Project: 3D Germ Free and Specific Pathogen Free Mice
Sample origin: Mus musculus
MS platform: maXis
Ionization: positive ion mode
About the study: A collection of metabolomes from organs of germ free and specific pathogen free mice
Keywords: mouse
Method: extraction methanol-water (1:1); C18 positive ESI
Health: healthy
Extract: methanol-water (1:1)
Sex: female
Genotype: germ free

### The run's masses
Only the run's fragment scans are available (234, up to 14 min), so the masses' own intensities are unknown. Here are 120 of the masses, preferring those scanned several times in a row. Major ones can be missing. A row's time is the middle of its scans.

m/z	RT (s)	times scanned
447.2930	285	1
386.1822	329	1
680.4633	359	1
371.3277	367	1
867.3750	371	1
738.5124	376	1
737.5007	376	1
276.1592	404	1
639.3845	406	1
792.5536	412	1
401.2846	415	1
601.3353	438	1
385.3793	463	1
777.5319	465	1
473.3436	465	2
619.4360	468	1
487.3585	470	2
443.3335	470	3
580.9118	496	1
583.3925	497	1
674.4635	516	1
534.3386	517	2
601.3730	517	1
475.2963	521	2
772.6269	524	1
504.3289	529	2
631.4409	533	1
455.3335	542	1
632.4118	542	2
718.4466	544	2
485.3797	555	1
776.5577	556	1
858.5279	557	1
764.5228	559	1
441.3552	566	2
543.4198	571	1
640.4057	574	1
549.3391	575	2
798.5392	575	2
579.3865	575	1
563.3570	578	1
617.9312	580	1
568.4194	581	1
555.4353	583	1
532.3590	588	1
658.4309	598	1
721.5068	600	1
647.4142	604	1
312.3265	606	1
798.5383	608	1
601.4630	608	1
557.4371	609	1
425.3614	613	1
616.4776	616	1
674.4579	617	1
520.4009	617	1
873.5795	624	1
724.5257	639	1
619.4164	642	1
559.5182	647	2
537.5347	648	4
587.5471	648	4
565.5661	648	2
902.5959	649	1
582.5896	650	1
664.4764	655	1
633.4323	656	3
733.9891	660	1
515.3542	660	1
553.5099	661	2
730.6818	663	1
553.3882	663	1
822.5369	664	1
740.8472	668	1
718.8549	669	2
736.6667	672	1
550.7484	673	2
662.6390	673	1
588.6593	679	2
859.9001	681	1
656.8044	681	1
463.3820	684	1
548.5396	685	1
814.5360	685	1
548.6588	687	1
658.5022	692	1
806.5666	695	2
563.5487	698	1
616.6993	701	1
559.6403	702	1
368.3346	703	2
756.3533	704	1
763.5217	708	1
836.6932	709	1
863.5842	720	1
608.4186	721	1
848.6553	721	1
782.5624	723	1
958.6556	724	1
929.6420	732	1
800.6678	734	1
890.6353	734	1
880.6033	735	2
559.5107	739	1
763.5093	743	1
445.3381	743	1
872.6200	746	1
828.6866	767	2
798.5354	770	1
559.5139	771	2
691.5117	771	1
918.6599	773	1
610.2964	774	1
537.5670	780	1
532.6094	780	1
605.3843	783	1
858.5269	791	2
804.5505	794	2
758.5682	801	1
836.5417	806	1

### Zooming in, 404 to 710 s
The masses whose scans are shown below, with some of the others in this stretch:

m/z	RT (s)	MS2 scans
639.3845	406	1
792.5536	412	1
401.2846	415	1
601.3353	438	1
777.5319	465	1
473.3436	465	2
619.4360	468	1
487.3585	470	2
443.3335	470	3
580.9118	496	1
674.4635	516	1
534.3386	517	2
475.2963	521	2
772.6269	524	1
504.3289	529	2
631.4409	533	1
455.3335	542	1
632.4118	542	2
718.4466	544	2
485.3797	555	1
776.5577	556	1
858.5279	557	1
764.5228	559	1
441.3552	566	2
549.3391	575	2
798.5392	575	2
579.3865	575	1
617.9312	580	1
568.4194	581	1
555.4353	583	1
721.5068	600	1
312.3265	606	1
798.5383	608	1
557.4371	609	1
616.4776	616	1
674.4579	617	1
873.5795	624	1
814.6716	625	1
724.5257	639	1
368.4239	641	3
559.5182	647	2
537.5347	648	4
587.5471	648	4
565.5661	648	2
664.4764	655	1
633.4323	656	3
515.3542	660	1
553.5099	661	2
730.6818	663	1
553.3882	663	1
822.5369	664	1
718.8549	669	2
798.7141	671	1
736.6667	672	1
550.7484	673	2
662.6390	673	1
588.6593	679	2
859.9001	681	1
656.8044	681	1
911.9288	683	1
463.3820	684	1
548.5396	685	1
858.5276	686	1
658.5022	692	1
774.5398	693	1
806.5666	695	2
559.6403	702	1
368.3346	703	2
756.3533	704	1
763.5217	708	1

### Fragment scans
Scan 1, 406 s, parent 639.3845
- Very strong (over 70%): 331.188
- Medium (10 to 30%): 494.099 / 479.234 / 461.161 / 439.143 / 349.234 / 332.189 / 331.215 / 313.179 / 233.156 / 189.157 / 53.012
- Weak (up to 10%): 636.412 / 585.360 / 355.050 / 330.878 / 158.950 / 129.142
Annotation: Best ion formula, uncertain: C36H56NaO8+. Estimated probability 0.87.

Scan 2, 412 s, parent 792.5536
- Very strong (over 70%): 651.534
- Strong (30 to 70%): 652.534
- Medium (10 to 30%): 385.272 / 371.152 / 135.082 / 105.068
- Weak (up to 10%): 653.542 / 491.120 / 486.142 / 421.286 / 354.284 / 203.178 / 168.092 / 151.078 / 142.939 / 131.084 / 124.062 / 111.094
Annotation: Losses from the precursor: C2H8NO4P to 651.534. Ion C45H79NO8P+, likely [M+H]+ of C45H78NO8P; structure open. Estimated probability 0.87.

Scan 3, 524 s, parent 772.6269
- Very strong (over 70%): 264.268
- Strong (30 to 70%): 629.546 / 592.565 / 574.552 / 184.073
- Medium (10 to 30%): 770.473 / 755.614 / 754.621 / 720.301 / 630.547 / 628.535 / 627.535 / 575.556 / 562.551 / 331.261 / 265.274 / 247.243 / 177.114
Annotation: Losses from the precursor: C6H12O6 to 592.565. No confident formula. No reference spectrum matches.

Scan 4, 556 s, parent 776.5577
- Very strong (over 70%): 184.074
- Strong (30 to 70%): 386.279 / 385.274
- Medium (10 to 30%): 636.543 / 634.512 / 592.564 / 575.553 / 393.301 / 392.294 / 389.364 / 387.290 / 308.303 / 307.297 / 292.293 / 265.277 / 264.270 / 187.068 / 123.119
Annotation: Best ion formula, uncertain: C45H79NO7P+. Estimated probability 0.81.

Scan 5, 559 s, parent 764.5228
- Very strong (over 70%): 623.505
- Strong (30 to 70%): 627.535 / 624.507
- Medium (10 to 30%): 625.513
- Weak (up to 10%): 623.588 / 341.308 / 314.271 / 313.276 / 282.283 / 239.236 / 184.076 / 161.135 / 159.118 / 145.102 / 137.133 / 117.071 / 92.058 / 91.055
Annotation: Ion formula C43H75NO8P+; adduct and structure open. Estimated probability 0.99. Class: Glycerophospholipids.

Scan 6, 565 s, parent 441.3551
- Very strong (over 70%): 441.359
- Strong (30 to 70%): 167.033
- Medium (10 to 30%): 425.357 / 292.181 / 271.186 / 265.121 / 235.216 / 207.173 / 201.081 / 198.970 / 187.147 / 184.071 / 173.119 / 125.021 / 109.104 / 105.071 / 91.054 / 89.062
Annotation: Low-mass fragments fit 105.071 C8H9+, 91.054 C7H7+. No confident formula. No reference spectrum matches.

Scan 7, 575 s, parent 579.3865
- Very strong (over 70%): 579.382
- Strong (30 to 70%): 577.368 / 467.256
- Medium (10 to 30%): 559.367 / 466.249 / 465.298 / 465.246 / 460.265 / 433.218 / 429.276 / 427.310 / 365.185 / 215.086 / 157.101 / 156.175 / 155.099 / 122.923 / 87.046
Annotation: Low-mass fragments fit 157.101 C12H13+, 156.175 C10H22N+. No confident formula. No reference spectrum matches.

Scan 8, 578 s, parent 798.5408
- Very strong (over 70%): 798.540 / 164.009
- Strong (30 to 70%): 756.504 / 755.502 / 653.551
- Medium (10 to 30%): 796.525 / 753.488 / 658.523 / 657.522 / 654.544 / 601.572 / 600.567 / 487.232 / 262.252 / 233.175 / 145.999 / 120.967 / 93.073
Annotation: Losses from the precursor: C2H8NO4P to 657.522. No confident formula. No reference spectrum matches.

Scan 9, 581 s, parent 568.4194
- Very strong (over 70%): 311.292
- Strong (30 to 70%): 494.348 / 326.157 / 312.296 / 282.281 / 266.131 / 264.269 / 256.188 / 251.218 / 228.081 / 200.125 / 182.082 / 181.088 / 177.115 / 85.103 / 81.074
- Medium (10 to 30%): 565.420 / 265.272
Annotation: Best ion formula, uncertain: C32H58NO7+.

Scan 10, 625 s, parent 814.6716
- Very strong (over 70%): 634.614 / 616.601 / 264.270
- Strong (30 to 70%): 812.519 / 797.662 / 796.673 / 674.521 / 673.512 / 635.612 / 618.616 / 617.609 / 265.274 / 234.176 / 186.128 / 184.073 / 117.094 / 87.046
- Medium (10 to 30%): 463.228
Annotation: Precursor ion composition C47H93NO7P+; no structure assigned.

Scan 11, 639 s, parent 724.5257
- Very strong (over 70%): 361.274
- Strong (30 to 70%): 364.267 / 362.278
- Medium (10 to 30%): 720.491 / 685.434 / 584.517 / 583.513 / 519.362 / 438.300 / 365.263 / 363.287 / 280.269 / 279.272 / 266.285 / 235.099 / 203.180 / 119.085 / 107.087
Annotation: Ion C41H75NO7P+, likely [M+H]+ of C41H74NO7P; structure open. Estimated probability 0.84.

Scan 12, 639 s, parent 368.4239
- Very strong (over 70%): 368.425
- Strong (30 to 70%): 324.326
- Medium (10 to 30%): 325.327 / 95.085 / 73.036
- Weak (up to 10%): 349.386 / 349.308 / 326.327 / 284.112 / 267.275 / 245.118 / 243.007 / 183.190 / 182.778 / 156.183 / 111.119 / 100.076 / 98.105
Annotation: Best ion formula, uncertain: C25H54N+. A better scan would help confirm this.

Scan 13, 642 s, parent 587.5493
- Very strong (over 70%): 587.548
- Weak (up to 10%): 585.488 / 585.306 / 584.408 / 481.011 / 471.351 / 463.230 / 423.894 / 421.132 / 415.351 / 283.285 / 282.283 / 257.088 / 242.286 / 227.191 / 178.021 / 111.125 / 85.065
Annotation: Best ion formula, uncertain: C36H72N2NaO2+. This ion alone may not settle the call.

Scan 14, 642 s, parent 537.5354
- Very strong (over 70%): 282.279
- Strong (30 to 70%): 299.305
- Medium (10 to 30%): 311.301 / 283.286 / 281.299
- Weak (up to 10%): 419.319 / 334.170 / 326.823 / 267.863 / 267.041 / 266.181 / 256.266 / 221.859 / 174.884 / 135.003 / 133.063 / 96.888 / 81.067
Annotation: Ion C34H69N2O2+, likely [M+H]+ of C34H68N2O2; structure open. Estimated probability 0.78.
Ranked candidates for C34H68N2O2 [M+H]+: N-[2-(hexadecanoylamino)ethyl]hexadecanamide, CCCCCCCCCCCCCCCC(=O)NCCNC(=O)CCCCCCCCCCCCCCC 38%; 2-hexyl-N-[2-(2-hexyldecanoylamino)ethyl]decanamide, CCCCCCCCC(CCCCCC)C(=O)NCCNC(=O)C(CCCCCC)CCCCCCCC 5%; something else 57%

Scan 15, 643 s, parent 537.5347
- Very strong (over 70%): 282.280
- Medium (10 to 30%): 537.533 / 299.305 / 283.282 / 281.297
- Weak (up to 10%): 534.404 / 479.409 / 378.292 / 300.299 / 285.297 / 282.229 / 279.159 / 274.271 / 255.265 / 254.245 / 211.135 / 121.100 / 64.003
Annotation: Ion C34H69N2O2+, likely [M+H]+ of C34H68N2O2; structure open. Estimated probability 0.84. Class: Fatty Acyls.
Ranked candidates for C34H68N2O2 [M+H]+: N-[2-(hexadecanoylamino)ethyl]hexadecanamide, CCCCCCCCCCCCCCCC(=O)NCCNC(=O)CCCCCCCCCCCCCCC 38%; 2-hexyl-N-[2-(2-hexyldecanoylamino)ethyl]decanamide, CCCCCCCCC(CCCCCC)C(=O)NCCNC(=O)C(CCCCCC)CCCCCCCC 4%; something else 58%

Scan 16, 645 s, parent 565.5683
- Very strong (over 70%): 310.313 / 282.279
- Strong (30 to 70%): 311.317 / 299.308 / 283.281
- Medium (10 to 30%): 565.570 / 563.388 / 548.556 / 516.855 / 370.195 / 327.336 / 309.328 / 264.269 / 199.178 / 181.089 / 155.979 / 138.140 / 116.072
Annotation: Ion formula C36H73N2O2+; adduct and structure open. A better scan would help confirm this.

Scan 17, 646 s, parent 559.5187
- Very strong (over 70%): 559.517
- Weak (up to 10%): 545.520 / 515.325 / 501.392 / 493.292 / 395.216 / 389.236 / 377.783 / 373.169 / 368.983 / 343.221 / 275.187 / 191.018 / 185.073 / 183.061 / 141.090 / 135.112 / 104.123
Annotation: Elutes with scan 14, and the two masses fit one molecule, C34H68N2O2, as [M+H]+ there and [M+Na]+ here. That would make the ion C34H68N2NaO2+.

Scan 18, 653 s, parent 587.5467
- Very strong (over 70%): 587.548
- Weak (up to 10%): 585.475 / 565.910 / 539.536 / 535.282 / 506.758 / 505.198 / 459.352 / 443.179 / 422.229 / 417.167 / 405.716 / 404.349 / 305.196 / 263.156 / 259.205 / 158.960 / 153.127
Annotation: Best ion formula, uncertain: C36H72N2NaO2+. This ion alone may not settle the call.

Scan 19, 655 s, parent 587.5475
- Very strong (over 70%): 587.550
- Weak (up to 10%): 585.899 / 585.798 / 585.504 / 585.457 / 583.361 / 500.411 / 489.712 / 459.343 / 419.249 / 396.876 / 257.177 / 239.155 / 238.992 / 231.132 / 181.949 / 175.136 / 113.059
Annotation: Best ion formula, uncertain: C36H72N2NaO2+. This ion alone may not settle the call.

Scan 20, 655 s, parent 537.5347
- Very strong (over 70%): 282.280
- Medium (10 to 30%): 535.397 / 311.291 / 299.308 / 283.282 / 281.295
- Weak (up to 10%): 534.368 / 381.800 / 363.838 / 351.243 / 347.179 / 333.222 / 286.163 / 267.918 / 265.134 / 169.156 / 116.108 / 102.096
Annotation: Ion C34H69N2O2+, likely [M+H]+ of C34H68N2O2; structure open. Estimated probability 0.79.
Ranked candidates for C34H68N2O2 [M+H]+: N-[2-(hexadecanoylamino)ethyl]hexadecanamide, CCCCCCCCCCCCCCCC(=O)NCCNC(=O)CCCCCCCCCCCCCCC 32%; 2-hexyl-N-[2-(2-hexyldecanoylamino)ethyl]decanamide, CCCCCCCCC(CCCCCC)C(=O)NCCNC(=O)C(CCCCCC)CCCCCCCC 5%; something else 63%

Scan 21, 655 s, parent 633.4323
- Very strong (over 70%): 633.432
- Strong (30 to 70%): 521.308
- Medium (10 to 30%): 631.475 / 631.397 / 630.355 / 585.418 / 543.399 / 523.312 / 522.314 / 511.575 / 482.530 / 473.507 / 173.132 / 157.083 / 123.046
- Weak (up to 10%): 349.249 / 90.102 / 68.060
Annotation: Best ion formula, uncertain: C35H62NaO8+. A better scan would help confirm this.

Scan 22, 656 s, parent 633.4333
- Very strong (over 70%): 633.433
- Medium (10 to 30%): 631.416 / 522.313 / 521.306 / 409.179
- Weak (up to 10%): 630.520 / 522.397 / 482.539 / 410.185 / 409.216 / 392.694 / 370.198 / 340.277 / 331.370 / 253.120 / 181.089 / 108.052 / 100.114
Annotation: Best ion formula, uncertain: C35H62NaO8+.

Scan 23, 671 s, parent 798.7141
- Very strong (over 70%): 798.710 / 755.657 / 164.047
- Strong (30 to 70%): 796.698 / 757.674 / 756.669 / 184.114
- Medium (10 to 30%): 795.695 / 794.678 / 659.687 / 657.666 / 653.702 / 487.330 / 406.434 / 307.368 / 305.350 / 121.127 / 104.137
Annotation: Losses from the precursor: C3H6 to 756.669. No confident formula. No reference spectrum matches.

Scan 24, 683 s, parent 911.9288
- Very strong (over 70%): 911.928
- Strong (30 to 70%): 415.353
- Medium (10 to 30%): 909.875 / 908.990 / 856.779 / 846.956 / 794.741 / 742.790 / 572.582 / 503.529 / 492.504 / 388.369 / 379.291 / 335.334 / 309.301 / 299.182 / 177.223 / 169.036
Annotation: No confident formula. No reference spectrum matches.

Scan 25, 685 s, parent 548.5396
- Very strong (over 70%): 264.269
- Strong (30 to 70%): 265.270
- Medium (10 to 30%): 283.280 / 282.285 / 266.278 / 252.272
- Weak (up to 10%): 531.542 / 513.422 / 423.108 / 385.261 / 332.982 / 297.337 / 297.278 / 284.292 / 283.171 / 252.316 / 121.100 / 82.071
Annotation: Level 3: Cer 18:1;O2/18:0 | C36H71NO3 | [M+H-H2O]+.

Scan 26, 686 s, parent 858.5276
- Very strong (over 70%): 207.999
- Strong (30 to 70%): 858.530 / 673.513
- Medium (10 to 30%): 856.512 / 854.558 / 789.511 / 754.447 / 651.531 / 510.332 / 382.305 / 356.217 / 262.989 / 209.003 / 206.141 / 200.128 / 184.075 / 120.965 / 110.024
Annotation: [M+H]+ of PS 42:9, C48H76NO10P (rule-based lipid annotation).

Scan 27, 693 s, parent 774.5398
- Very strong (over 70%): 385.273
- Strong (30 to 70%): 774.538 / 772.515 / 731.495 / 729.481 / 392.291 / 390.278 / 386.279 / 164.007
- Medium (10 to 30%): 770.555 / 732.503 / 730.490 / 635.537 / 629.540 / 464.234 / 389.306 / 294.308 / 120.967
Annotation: Losses from the precursor: C2H7N to 729.481. No confident formula. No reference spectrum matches.

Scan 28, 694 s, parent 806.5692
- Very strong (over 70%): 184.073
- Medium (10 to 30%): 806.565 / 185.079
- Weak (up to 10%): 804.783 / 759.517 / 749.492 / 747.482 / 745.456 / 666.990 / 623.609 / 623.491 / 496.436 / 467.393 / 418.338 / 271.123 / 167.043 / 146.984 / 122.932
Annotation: Ion C46H81NO8P+, likely [M+H]+ of C46H80NO8P; structure open. Estimated probability 0.83.

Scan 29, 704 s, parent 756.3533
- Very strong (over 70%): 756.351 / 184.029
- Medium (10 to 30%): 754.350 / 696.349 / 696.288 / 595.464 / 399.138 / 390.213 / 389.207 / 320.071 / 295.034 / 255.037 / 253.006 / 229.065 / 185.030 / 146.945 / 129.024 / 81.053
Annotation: Ranked ion formulas (unconfirmed): C43H54N3O5S2+, score 0.08. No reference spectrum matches.

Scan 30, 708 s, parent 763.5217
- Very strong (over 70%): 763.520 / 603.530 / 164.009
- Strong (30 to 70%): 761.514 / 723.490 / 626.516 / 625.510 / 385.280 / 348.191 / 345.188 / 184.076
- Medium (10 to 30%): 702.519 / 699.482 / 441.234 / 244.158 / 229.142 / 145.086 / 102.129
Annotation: Tentatively the lipid PS 33:2 (C39H72NO10P, [M+NH4]+). A better scan would help confirm this. Estimated probability 0.63.

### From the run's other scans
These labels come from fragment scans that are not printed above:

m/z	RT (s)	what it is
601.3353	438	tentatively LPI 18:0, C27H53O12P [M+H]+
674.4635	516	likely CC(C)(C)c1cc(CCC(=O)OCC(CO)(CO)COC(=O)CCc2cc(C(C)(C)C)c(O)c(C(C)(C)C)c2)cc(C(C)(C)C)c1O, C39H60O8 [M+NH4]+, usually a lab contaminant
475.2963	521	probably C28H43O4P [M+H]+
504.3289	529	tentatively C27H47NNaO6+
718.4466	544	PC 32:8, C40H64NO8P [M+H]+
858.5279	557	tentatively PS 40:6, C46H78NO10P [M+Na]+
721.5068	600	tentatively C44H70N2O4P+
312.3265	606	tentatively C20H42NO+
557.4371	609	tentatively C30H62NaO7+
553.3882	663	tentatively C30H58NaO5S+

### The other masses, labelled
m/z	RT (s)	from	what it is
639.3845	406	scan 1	tentatively C36H56NaO8+
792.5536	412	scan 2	probably C45H78NO8P [M+H]+
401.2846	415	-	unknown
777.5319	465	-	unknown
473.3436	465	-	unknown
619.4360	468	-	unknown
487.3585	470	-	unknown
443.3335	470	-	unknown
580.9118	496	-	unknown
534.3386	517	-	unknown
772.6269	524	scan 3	unknown
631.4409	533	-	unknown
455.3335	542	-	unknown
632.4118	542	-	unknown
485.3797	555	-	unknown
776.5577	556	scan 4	tentatively C45H79NO7P+
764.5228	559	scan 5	C43H75NO8P+
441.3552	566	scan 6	unknown
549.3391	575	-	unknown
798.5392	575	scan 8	unknown
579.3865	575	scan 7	unknown
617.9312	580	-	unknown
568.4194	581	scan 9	tentatively C32H58NO7+
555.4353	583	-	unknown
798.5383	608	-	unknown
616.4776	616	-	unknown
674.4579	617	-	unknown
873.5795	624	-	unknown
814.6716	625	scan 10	C47H93NO7P+
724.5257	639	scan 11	probably C41H74NO7P [M+H]+
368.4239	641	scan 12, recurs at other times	tentatively C25H54N+ (perhaps background, or a peak's tail)
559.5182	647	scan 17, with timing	probably [M+Na]+ of the molecule that gives 537.5347 (C34H68N2O2)
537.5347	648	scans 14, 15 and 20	probably C34H68N2O2 [M+H]+
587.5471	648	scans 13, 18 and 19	tentatively C36H72N2NaO2+
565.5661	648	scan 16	probably C36H73N2O2+
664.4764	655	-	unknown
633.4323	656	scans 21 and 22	tentatively C35H62NaO8+
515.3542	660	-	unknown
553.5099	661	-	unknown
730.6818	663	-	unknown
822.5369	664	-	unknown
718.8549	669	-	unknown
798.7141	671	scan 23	unknown
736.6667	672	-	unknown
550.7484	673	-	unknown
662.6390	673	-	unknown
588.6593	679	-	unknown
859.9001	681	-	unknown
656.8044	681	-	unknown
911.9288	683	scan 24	unknown
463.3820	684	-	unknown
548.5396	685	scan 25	Cer 18:1;O2/18:0, C36H71NO3 [M+H-H2O]+
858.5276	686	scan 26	PS 42:9, C48H76NO10P [M+H]+
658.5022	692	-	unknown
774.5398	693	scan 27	unknown
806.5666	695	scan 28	probably C46H80NO8P [M+H]+
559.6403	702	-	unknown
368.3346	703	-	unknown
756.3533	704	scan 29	unknown
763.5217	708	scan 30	tentatively PS 33:2, C39H72NO10P [M+NH4]+

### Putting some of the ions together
- At 648 s, 2 masses probably come from one molecule, C34H68N2O2: 537.5347 [M+H]+ and 559.5182 [M+Na]+.